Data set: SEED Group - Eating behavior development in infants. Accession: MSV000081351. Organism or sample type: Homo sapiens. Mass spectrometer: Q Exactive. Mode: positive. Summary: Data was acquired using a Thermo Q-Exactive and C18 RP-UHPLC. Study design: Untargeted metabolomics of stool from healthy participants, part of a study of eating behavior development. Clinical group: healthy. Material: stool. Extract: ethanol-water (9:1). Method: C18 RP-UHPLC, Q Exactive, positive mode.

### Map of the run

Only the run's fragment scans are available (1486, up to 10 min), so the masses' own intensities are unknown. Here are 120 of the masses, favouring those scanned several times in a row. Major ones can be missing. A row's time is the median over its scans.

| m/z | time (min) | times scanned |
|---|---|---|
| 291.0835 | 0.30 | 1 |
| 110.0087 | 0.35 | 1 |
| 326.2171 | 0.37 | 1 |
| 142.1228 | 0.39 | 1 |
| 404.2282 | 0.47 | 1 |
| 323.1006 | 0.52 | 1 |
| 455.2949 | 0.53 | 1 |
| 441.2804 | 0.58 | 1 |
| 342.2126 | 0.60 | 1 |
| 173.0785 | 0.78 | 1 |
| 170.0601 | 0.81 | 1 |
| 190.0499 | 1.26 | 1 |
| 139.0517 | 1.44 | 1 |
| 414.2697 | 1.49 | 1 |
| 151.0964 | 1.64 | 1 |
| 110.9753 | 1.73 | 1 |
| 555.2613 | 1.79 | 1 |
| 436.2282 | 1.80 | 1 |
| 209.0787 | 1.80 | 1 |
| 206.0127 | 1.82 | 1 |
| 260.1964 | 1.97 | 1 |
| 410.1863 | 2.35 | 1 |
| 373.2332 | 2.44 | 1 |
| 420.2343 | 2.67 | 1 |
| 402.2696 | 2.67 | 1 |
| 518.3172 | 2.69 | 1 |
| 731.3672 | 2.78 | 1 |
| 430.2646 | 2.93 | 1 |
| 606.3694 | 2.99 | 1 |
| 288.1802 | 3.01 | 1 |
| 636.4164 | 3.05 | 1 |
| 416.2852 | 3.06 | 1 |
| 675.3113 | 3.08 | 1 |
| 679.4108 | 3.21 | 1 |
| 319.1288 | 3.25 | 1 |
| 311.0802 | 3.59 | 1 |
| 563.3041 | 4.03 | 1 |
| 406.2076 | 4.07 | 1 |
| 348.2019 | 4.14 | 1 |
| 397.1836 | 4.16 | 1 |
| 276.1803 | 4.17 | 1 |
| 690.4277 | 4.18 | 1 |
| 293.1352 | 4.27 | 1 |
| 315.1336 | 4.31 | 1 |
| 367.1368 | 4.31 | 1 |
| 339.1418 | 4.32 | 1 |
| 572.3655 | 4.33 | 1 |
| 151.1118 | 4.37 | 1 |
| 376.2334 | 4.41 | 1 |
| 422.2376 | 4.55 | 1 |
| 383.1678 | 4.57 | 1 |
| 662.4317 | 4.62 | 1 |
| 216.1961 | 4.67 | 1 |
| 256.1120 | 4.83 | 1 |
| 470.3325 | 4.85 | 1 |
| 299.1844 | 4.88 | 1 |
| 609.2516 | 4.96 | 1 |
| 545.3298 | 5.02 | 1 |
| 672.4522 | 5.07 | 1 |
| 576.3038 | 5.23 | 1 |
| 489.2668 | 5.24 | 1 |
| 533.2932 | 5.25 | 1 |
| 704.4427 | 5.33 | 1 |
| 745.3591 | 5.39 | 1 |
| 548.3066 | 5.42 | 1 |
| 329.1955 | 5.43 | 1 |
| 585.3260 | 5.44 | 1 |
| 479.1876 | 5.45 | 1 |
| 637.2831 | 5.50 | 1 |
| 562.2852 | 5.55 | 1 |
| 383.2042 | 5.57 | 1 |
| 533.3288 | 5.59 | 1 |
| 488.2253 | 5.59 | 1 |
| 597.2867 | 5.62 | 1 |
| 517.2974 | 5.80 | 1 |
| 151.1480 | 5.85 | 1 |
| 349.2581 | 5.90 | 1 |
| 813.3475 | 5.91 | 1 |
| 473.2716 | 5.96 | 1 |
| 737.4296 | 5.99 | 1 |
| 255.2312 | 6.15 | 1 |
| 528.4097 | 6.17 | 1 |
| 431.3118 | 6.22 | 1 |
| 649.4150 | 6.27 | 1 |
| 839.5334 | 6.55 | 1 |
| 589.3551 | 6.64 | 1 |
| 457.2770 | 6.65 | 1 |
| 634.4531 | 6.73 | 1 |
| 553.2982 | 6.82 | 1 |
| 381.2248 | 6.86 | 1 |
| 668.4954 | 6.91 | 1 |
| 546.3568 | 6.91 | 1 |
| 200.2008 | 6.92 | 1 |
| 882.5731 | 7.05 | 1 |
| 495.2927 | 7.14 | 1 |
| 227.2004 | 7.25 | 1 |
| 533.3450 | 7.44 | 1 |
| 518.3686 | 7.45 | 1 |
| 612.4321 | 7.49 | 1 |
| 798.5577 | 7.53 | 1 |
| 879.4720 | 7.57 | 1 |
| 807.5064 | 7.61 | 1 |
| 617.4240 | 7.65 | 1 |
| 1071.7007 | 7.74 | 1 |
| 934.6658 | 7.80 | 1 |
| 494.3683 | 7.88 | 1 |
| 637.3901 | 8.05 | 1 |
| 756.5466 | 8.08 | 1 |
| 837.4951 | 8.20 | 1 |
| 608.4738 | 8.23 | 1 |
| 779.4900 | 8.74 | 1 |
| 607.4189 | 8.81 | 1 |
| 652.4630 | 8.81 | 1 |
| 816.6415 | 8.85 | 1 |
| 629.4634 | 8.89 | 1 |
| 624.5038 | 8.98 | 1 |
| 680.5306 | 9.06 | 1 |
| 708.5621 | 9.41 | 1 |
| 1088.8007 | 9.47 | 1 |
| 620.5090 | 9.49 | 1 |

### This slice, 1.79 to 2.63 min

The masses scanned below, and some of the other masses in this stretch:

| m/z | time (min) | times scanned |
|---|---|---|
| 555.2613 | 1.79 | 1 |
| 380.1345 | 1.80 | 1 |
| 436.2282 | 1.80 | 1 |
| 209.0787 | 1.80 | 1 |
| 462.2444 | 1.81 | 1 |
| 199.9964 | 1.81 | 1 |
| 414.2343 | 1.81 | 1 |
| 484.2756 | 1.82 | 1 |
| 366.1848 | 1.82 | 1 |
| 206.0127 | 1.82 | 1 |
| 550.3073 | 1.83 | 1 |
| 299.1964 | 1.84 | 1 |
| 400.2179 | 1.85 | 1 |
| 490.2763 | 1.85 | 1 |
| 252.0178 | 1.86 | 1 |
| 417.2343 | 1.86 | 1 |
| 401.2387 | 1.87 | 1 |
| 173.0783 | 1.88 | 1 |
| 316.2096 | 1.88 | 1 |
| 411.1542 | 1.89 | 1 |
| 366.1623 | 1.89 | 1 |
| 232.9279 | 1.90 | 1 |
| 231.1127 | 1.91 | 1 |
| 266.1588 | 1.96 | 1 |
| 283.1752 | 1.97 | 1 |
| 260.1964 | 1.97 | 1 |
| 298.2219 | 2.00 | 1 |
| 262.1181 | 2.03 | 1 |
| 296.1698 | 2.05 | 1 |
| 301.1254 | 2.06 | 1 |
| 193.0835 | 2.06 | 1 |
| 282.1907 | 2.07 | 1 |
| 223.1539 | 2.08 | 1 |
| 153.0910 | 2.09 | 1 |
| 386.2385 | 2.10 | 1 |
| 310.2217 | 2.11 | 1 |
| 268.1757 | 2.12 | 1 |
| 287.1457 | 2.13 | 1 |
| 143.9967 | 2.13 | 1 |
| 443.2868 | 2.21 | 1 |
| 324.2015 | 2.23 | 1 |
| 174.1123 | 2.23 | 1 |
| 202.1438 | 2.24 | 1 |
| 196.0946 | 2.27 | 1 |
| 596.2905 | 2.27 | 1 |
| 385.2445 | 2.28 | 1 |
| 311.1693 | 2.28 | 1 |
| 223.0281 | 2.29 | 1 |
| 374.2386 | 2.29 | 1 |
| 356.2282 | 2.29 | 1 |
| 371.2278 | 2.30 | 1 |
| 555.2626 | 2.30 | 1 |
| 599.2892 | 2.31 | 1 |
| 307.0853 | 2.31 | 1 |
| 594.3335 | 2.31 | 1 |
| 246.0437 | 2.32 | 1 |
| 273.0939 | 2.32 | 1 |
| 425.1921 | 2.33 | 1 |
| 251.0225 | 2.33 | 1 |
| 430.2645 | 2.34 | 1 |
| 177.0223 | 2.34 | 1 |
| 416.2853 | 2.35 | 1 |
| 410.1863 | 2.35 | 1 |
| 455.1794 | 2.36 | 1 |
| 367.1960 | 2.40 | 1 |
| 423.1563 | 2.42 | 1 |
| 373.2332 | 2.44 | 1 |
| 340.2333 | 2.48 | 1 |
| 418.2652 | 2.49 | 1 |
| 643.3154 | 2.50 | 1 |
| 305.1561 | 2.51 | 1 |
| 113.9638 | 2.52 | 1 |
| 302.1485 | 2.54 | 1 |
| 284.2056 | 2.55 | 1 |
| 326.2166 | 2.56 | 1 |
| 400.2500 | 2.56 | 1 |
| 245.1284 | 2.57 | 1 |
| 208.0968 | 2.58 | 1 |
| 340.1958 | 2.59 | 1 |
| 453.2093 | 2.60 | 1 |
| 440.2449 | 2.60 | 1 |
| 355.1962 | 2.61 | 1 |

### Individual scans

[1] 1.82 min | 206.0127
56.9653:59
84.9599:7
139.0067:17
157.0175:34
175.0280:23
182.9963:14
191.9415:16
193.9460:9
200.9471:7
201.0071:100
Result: Probably not a sample metabolite as such: calcium adduct ion, CaC8H8NO3+.

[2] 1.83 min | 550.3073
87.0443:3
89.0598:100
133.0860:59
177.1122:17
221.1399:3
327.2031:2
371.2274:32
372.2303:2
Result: Ion C22H48NO14+, likely [M+NH4]+ of C22H44O14; structure open. Likely class: Organooxygen compounds.
Assigned peaks: 371.2274 C16H35O9+; 177.1122 C8H17O4+; 89.0598 C4H9O2+
Ranked candidates for C22H44O14 [M+NH4]+: OCCOCCOCCOCCOCCOCCOCCOCCOC1OC(CO)C(O)C(O)C1O (in silico): 0.20; none of these: 0.80

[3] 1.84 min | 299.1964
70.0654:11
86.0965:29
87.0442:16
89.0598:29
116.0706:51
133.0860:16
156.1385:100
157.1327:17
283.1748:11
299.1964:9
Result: Tentative composition C15H27N2O4+. Likely class: Carboxylic acids and derivatives.
Assigned peaks: 299.1964 precursor; 157.1327 C8H17N2O+; 156.1385 C9H18NO+; 116.0706 C5H10NO2+; 87.0442 C4H7O2+; 86.0965 C5H12N+; 70.0654 C4H8N+

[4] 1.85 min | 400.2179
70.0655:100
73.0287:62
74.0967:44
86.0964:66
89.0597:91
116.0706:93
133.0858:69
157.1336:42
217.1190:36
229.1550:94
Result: Tentative composition C16H34NO10+. This scan alone may not settle the call.
Assigned peaks: 89.0597 C4H9O2+; 73.0287 C3H5O2+

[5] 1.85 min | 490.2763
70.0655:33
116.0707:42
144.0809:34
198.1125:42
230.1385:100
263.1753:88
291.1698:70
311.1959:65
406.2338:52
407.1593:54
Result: Ion C22H40N3O9+, likely [M+H]+ of C22H39N3O9; structure open. Likely class: Carboxylic acids and derivatives.
Assigned peaks: 406.2338 C21H32N3O5+; 311.1959 C16H27N2O4+; 263.1753 C15H23N2O2+; 230.1385 C11H20NO4+; 198.1125 C10H16NO3+; 144.0809 C10H10N+; 116.0707 C5H10NO2+; 70.0655 C4H8N+

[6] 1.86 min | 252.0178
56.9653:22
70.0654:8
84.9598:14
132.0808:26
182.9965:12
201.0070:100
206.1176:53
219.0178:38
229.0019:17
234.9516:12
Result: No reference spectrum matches. No confident formula. Small ions: 70.0654 C4H8N+.

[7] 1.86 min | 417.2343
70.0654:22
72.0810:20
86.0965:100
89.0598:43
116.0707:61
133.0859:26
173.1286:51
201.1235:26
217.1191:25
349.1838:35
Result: Ion C18H33N4O7+, likely [M+H]+ of C18H32N4O7; structure open.
Assigned peaks: 217.1191 C9H17N2O4+; 201.1235 C9H17N2O3+; 173.1286 C8H17N2O2+; 116.0707 C5H10NO2+; 89.0598 C4H9O2+; 86.0965 C5H12N+; 72.0810 C4H10N+; 70.0654 C4H8N+

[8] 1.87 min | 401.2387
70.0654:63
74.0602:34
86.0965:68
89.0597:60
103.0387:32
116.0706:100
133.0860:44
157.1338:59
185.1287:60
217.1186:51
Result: Ion C18H33N4O6+, likely [M+H]+ of C18H32N4O6; structure open.
Assigned peaks: 217.1186 C9H17N2O4+; 185.1287 C9H17N2O2+; 157.1338 C8H17N2O+; 116.0706 C5H10NO2+; 103.0387 C4H7O3+; 89.0597 C4H9O2+; 86.0965 C5H12N+; 74.0602 C3H8NO+; 70.0654 C4H8N+
Ranked candidates for C18H32N4O6 [M+H]+: Ala-Leu-Thr-Pro, CC(C)CC(NC(=O)C(C)N)C(=O)NC(C(=O)N1CCCC1C(=O)O)C(C)O: 0.14; CC(C)CC(N)C(=O)NC(C)C(=O)NC(C(=O)N1CCCC1C(=O)O)C(C)O (in silico): 0.04; CCC(C)C(NC(=O)C(C)N)C(=O)NC(C(=O)N1CCCC1C(=O)O)C(C)O (in silico): 0.03; none of these: 0.79

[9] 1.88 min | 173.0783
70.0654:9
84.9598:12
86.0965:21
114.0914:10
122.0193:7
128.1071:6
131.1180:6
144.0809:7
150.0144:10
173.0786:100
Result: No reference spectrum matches. No confident formula. Small ions: 70.0654 C4H8N+. Often a marker: 70.0654 (proline immonium); isomers are possible.

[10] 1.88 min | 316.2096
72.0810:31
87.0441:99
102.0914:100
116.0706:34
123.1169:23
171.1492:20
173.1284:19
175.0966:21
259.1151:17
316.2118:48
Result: Ion C16H30NO5+, likely [M+H]+ of C16H29NO5; structure open.
Assigned peaks: 316.2118 precursor; 175.0966 C8H15O4+; 123.1169 C9H15+; 116.0706 C5H10NO2+; 102.0914 C5H12NO+; 87.0441 C4H7O2+; 72.0810 C4H10N+
Ranked candidates for C16H29NO5 [M+H]+: COC(=O)CCC(=O)OCCN1C(C)(C)CC(O)CC1(C)C: 0.14; CC1(C)CC(OC(=O)CCCC(=O)O)CC(C)(C)N1CCO (in silico): 0.12; none of these: 0.74

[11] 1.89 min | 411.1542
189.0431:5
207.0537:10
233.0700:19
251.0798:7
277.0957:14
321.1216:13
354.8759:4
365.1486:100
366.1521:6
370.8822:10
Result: C22H23N2O6+ fits the precursor's mass; [M+H]+ of C22H22N2O6. Structure not assigned.
Assigned peaks: 365.1486 C21H21N2O4+; 277.0957 C17H13N2O2+; 233.0700 C15H9N2O+

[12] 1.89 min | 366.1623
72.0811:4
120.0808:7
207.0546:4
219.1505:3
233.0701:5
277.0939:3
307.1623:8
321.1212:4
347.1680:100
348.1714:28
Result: Tentative composition C15H25N3NaO6+. Another ion of the same compound would help confirm this.

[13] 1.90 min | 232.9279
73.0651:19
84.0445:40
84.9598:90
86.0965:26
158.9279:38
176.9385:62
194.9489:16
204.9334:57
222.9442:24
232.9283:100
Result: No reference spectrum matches. No confident formula. Precursor loses CO to 204.9334, C2H2O3 to 158.9279.

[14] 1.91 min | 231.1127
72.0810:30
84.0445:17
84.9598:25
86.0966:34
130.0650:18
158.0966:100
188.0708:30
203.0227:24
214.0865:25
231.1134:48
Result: [M+H]+ of C13H14N2O2, probably Tetrahydroharman-3-carboxylic acid, CC1NC(C(=O)O)Cc2c1[nH]c1ccccc21. Likely class: Harmala alkaloids.
Assigned peaks: 231.1134 precursor; 214.0865 C13H12NO2+; 188.0708 C11H10NO2+; 158.0966 C11H12N+; 130.0650 C9H8N+ indolylmethyl (quinolinium); 84.0445 C4H6NO+; 72.0810 C4H10N+
Ranked candidates for C13H14N2O2 [M+H]+: Tetrahydroharman-3-carboxylic acid, CC1NC(C(=O)O)Cc2c1[nH]c1ccccc21: 0.86; none of these: 0.14

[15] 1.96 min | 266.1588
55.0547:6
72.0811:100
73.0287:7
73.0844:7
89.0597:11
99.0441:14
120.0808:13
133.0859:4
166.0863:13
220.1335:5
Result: Tentative composition C11H24NO6+. This spectrum alone may not be enough to confirm it.
Assigned peaks: 166.0863 C9H12NO2+; 99.0441 C5H7O2+; 89.0597 C4H9O2+; 73.0287 C3H5O2+; 55.0547 C4H7+

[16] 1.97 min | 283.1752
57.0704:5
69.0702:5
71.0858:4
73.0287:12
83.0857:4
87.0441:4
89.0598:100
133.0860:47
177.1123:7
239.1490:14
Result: Formula C12H26O7, ion [M+H]+. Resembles Hexaethylene glycol (OCCOCCOCCOCCOCCOCCO) but not peak for peak; possibly an isomer. Compound class: Organic oxygen compounds / Organooxygen compounds.
Assigned peaks: 239.1490 C10H23O6+; 177.1123 C8H17O4+; 89.0598 C4H9O2+; 87.0441 C4H7O2+

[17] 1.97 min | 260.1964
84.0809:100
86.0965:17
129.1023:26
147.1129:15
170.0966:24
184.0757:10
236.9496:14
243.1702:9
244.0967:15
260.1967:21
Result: Tentatively H-Lys-Leu-OH, CC(C)CC(NC(=O)C(N)CCCCN)C(=O)O or a related isomer (C12H25N3O3, [M+H]+). Likely class: Carboxylic acids and derivatives.
Assigned peaks: 260.1967 precursor; 243.1702 C12H23N2O3+; 147.1129 C6H15N2O2+; 129.1023 C6H13N2O+; 86.0965 C5H12N+; 84.0809 C5H10N+

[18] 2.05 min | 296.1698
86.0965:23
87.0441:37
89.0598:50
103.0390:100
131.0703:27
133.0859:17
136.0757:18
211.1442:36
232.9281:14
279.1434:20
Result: Composition C12H26NO7+; not identified further.
Assigned peaks: 279.1434 C12H23O7+; 131.0703 C6H11O3+; 103.0390 C4H7O3+; 89.0598 C4H9O2+; 87.0441 C4H7O2+

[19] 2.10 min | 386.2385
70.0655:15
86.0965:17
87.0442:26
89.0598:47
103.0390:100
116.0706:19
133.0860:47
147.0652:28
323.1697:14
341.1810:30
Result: Ion C16H36NO9+, likely [M+NH4]+ of C16H32O9; structure open.
Assigned peaks: 341.1810 C14H29O9+; 323.1697 C14H27O8+; 147.0652 C6H11O4+; 103.0390 C4H7O3+; 89.0598 C4H9O2+; 87.0442 C4H7O2+
Ranked candidates for C16H32O9 [M+NH4]+: CCOC(=O)COCCOCCOCCOCCOCCOCCO: 0.14; none of these: 0.86

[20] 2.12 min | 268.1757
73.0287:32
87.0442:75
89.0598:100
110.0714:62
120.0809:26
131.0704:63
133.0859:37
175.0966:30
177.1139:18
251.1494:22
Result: Composition C11H26NO6+; not identified further.
Assigned peaks: 251.1494 C11H23O6+; 177.1139 C11H15NO+•; 175.0966 C8H15O4+; 131.0704 C6H11O3+; 89.0598 C4H9O2+; 87.0442 C4H7O2+; 73.0287 C3H5O2+

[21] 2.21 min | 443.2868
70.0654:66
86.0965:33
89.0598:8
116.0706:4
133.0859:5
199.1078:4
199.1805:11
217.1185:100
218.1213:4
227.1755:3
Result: Ion C21H39N4O6+, likely [M+H]+ of C21H38N4O6; structure open. Likely class: Polypeptides.
Assigned peaks: 217.1185 C9H17N2O4+; 199.1805 C11H23N2O+; 116.0706 C5H10NO2+; 86.0965 C5H12N+; 70.0654 C4H8N+
Ranked candidates for C21H38N4O6 [M+H]+: CCC(C)C(N)C(=O)NC(C(=O)N1CCCC1C(=O)NC(C(=O)O)C(C)O)C(C)CC (in silico): 0.05; CCC(C)C(NC(=O)C(N)CC(C)C)C(=O)N1CCCC1C(=O)NC(C(=O)O)C(C)O (in silico): 0.04; CCC(C)C(N)C(=O)NC(CC(C)C)C(=O)N1CCCC1C(=O)NC(C(=O)O)C(C)O (in silico): 0.03; none of these: 0.88

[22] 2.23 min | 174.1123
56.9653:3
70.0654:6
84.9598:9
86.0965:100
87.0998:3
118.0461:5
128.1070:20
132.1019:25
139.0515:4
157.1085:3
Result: Ion C8H16NO3+, likely [M+H]+ of C8H15NO3; structure open. Likely class: Carboxylic acids and derivatives.
Assigned peaks: 132.1019 C6H14NO2+; 128.1070 C7H14NO+; 86.0965 C5H12N+; 70.0654 C4H8N+
Ranked candidates for C8H15NO3 [M+H]+: N-acetyl-l-leucine, CC(=O)NC(CC(C)C)C(=O)O: 0.15; N-Acetyl-allo-isoleucine, CCC(C)C(NC(C)=O)C(=O)O: 0.09; N-acetyl-d-norleucine, CCCCC(NC(C)=O)C(=O)O: 0.08; none of these: 0.68

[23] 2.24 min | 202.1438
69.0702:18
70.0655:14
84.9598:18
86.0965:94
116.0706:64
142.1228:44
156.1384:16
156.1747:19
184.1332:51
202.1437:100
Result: Composition C10H20NO3+; not identified further.
Assigned peaks: 202.1437 precursor; 184.1332 C10H18NO2+; 156.1384 C9H18NO+; 142.1228 C8H16NO+; 116.0706 C5H10NO2+; 86.0965 C5H12N+; 70.0655 C4H8N+; 69.0702 C5H9+

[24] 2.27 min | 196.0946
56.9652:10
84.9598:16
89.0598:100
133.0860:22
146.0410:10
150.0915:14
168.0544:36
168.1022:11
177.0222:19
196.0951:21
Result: Elutes with scan 22, and together they fit one molecule, C8H15NO3, as [M+H]+ there and [M+Na]+ here. That would make the ion C8H15NNaO3+.
Assigned peaks: 196.0951 precursor; 89.0598 C4H9O2+

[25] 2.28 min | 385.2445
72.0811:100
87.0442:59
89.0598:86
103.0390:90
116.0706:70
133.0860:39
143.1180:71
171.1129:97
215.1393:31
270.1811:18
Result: Ion C18H33N4O5+, likely [M+H]+ of C18H32N4O5; structure open.
Assigned peaks: 270.1811 C13H24N3O3+; 215.1393 C10H19N2O3+; 171.1129 C8H15N2O2+; 143.1180 C7H15N2O+; 116.0706 C5H10NO2+; 103.0390 C4H7O3+; 87.0442 C4H7O2+; 72.0811 C4H10N+

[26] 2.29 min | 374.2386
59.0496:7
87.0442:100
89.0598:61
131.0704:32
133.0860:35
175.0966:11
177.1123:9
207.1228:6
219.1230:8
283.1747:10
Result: Ion C15H36NO9+, likely [M+NH4]+ of C15H32O9; structure open. Likely class: Organooxygen compounds.
Assigned peaks: 283.1747 C12H27O7+; 177.1123 C8H17O4+; 175.0966 C8H15O4+; 131.0704 C6H11O3+; 89.0598 C4H9O2+; 87.0442 C4H7O2+; 59.0496 C3H7O+
Ranked candidates for C15H32O9 [M+NH4]+: OCCOCCOCCOCCOCCOCCOCC(O)CO: 0.16; none of these: 0.84

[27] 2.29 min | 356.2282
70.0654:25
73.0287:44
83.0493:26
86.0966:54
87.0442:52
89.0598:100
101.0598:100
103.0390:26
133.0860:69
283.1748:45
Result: Composition C15H34NO8+; not identified further. Another ion of the same compound would help confirm this.
Assigned peaks: 283.1748 C12H27O7+; 103.0390 C4H7O3+; 101.0598 C5H9O2+; 89.0598 C4H9O2+; 87.0442 C4H7O2+; 86.0966 C5H12N+; 83.0493 C5H7O+; 73.0287 C3H5O2+; 70.0654 C4H8N+

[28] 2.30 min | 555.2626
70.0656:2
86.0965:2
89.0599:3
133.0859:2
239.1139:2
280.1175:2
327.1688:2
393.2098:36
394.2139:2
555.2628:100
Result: Ion C22H44NaO14+, likely [M+Na]+ of C22H44O14; structure open. Likely class: Organooxygen compounds. Another ion of the same compound would help confirm this.
Assigned peaks: 555.2628 precursor; 393.2098 C16H34NaO9+; 239.1139 C9H19O7+; 89.0599 C4H9O2+

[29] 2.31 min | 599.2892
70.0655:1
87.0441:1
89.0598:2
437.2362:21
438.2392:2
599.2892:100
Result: Ion C24H48NaO15+, likely [M+Na]+ of C24H48O15; structure open. Likely class: Organooxygen compounds. Another ion of the same compound would help confirm this.
Assigned peaks: 599.2892 precursor; 437.2362 C18H38NaO10+; 89.0598 C4H9O2+

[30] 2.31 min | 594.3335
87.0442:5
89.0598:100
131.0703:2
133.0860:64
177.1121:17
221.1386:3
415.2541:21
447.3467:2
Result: Elutes with scan 29, and the two masses fit one molecule, C24H48O15, as [M+Na]+ there and [M+NH4]+ here. The ion is then C24H52NO15+.
Assigned peaks: 415.2541 C18H39O10+; 177.1121 C8H17O4+; 89.0598 C4H9O2+; 87.0442 C4H7O2+
Ranked candidates for C24H48O15 [M+NH4]+: OCCOCCOCCOCCOCCOCCOCCOCCOCCOC1OC(CO)C(O)C(O)C1O (in silico): 0.21; none of these: 0.79

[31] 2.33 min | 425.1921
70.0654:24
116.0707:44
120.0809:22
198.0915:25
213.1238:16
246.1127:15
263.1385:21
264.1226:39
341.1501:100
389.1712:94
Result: Ion C20H29N2O8+, likely [M+H]+ of C20H28N2O8; structure open. Likely class: Carboxylic acids and derivatives.
Assigned peaks: 389.1712 C20H25N2O6+; 341.1501 C19H21N2O4+; 264.1226 C14H18NO4+; 263.1385 C14H19N2O3+; 246.1127 C14H16NO3+; 213.1238 C10H17N2O3+; 198.0915 C13H12NO+; 120.0809 C8H10N+; 116.0707 C5H10NO2+; 70.0654 C4H8N+
Ranked candidates for C20H28N2O8 [M+H]+: O=C(CNC(Cc1ccccc1)C(=O)N1CCCC1C(=O)O)C(O)C(O)C(O)CO (in silico): 0.13; O=C(O)C1CCCN1C(=O)C(Cc1ccccc1)NCC1(O)OC(CO)C(O)C1O (in silico): 0.04; none of these: 0.83

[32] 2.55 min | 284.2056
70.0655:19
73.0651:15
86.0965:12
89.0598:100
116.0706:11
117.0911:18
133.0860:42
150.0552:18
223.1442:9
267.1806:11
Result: Tentatively 3,6,9,12,15-Pentaoxaheptadecan-1-ol, CCOCCOCCOCCOCCOCCO (C12H26O6, [M+NH4]+). Likely class: Organooxygen compounds.
Assigned peaks: 267.1806 C12H27O6+; 117.0911 C6H13O2+; 89.0598 C4H9O2+; 73.0651 C4H9O+
Ranked candidates for C12H26O6 [M+NH4]+: 3,6,9,12,15-Pentaoxaheptadecan-1-ol, CCOCCOCCOCCOCCOCCO: 0.55; none of these: 0.45

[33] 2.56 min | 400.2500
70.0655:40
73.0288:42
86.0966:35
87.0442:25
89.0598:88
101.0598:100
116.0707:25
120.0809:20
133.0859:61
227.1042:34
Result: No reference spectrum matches. No confident formula. Small ions: 120.0809 C8H10N+, 116.0707 C5H10NO2+, 89.0598 C4H9O2+, 87.0442 C4H7O2+, 86.0966 C5H12N+, 73.0288 C3H5O2+, 70.0655 C4H8N+. Often a marker: 120.0809 (phenylalanine immonium), 89.0598 (polyethylene glycol unit), 86.0966 (leucine or isoleucine immonium); isomers are possible.

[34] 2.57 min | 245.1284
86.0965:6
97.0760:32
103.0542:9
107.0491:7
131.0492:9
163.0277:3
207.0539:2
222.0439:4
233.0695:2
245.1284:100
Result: Ion C14H17N2O2+, likely [M+H]+ of C14H16N2O2; structure open.
Assigned peaks: 245.1284 precursor; 131.0492 C9H7O+; 107.0491 C7H7O+; 103.0542 C8H7+; 97.0760 C5H9N2+; 86.0965 C5H12N+

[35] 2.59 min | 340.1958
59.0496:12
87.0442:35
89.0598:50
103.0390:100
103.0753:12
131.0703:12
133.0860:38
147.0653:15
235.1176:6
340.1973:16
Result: Tentatively 1,4,7,10,13,16,19-heptaoxacyclohenicosan-2-one, O=C1COCCOCCOCCOCCOCCOCCO1 (C14H26O8, [M+NH4]+).
Assigned peaks: 340.1973 precursor; 235.1176 C10H19O6+; 147.0653 C6H11O4+; 131.0703 C6H11O3+; 103.0753 C5H11O2+; 103.0390 C4H7O3+; 89.0598 C4H9O2+; 87.0442 C4H7O2+; 59.0496 C3H7O+
Ranked candidates for C14H26O8 [M+NH4]+: 1,4,7,10,13,16,19-heptaoxacyclohenicosan-2-one, O=C1COCCOCCOCCOCCOCCOCCO1: 0.64; none of these: 0.36

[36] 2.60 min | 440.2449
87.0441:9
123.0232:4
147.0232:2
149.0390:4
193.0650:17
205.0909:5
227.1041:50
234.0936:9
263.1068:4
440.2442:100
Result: Tentative composition C17H39NNaO10+. Another ion of the same compound would help confirm this.
Assigned peaks: 440.2442 precursor; 234.0936 C7H17NNaO6+; 87.0441 C4H7O2+

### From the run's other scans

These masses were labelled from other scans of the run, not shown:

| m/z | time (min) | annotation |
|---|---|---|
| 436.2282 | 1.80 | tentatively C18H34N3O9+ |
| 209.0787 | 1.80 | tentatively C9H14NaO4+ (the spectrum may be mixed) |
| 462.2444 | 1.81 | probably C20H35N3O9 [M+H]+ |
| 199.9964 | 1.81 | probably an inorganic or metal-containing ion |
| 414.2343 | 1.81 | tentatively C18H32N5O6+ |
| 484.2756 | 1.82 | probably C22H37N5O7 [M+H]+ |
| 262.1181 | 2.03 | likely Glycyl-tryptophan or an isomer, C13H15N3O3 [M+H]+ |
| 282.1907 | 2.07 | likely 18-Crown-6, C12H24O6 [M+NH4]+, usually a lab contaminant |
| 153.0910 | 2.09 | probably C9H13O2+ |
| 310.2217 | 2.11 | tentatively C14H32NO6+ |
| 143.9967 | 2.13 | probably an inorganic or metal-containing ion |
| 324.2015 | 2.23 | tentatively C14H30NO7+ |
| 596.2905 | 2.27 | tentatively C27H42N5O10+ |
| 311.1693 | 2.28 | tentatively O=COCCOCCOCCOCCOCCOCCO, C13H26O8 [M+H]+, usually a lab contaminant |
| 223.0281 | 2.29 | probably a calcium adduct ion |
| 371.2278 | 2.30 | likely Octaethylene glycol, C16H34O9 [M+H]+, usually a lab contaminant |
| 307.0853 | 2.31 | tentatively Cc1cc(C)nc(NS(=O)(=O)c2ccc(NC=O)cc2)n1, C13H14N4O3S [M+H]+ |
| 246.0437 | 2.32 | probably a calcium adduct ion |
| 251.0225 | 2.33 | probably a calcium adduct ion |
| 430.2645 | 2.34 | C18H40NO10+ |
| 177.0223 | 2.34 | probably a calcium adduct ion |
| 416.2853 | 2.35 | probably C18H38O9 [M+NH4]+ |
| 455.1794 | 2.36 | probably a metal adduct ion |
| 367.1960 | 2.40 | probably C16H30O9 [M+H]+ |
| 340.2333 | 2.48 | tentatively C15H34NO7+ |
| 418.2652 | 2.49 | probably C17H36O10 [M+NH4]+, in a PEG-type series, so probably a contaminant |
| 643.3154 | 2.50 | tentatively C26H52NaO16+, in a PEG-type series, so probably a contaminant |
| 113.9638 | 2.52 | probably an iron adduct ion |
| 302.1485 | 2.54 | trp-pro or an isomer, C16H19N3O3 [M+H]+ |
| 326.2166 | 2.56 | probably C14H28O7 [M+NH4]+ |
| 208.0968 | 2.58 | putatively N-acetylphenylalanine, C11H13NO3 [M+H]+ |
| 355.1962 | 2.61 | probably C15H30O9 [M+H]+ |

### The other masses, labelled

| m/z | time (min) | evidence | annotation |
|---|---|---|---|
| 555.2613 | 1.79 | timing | probably [M+Na]+ of the molecule that gives 550.3073 (C22H44O14) |
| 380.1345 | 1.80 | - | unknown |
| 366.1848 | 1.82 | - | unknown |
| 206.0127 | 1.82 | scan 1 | probably a calcium adduct ion |
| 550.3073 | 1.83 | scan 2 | probably C22H44O14 [M+NH4]+ |
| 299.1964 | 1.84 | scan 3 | tentatively C15H27N2O4+ |
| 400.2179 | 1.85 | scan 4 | tentatively C16H34NO10+ |
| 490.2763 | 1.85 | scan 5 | probably C22H39N3O9 [M+H]+ |
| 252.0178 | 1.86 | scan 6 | unknown |
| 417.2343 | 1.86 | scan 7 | probably C18H32N4O7 [M+H]+ |
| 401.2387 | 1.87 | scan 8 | probably C18H32N4O6 [M+H]+ |
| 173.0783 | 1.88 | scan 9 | unknown |
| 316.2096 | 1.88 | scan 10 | probably C16H29NO5 [M+H]+ |
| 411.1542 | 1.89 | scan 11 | probably C22H22N2O6 [M+H]+ |
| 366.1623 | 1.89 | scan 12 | tentatively C15H25N3NaO6+ |
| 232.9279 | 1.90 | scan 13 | unknown |
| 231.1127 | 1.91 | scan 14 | likely Tetrahydroharman-3-carboxylic acid, C13H14N2O2 [M+H]+ |
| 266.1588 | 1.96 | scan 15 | tentatively C11H24NO6+ |
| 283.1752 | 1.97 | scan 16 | tentatively Hexaethylene glycol or an isomer, C12H26O7 [M+H]+, usually a lab contaminant |
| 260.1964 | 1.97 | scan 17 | tentatively H-Lys-Leu-OH or an isomer, C12H25N3O3 [M+H]+ |
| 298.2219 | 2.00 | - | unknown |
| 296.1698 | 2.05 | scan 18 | C12H26NO7+ |
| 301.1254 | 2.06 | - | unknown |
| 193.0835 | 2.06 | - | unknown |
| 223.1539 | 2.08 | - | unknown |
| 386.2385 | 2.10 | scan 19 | probably C16H32O9 [M+NH4]+ |
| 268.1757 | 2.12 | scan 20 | C11H26NO6+ |
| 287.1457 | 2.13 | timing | probably [M+Na]+ of the molecule that gives 282.1907 (likely 18-Crown-6), usually a lab contaminant |
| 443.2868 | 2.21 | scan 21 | probably C21H38N4O6 [M+H]+ |
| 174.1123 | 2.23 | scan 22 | probably C8H15NO3 [M+H]+ |
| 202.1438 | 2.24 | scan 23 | C10H20NO3+ |
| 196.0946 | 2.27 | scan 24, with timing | probably [M+Na]+ of the molecule that gives 174.1123 (C8H15NO3) |
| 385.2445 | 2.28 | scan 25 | probably C18H32N4O5 [M+H]+ |
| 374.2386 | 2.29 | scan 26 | probably C15H32O9 [M+NH4]+, in a PEG-type series, so probably a contaminant |
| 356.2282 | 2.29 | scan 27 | probably C15H34NO8+ |
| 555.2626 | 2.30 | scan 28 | probably C22H44O14 [M+Na]+, in a PEG-type series, so probably a contaminant |
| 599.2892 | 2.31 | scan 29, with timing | probably [M+Na]+ of the molecule that gives 594.3335 (C24H48O15) |
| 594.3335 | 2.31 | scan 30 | probably C24H48O15 [M+NH4]+ |
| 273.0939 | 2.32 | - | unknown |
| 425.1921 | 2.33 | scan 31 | probably C20H28N2O8 [M+H]+ |
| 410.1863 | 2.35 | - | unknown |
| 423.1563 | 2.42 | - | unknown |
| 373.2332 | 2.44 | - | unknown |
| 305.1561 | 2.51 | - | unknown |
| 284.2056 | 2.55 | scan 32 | tentatively 3,6,9,12,15-Pentaoxaheptadecan-1-ol, C12H26O6 [M+NH4]+, usually a lab contaminant |
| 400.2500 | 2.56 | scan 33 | unknown |
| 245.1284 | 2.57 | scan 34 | probably C14H16N2O2 [M+H]+ |
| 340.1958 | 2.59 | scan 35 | tentatively 1,4,7,10,13,16,19-heptaoxacyclohenicosan-2-one, C14H26O8 [M+NH4]+, usually a lab contaminant |
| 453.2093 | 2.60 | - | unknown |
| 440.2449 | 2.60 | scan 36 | tentatively C17H39NNaO10+ |

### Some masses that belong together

- At 1.83 min, 2 masses probably come from one molecule, C22H44O14: 550.3073 [M+NH4]+ and 555.2613 [M+Na]+.
- At 2.07 min, 2 masses probably come from one molecule, likely 18-Crown-6 (C12H24O6), usually a lab contaminant: 282.1907 [M+NH4]+ and 287.1457 [M+Na]+.
- At 2.23 min, 2 masses probably come from one molecule, C8H15NO3: 174.1123 [M+H]+ and 196.0946 [M+Na]+.
- At 2.31 min, 2 masses probably come from one molecule, C24H48O15: 594.3335 [M+NH4]+ and 599.2892 [M+Na]+.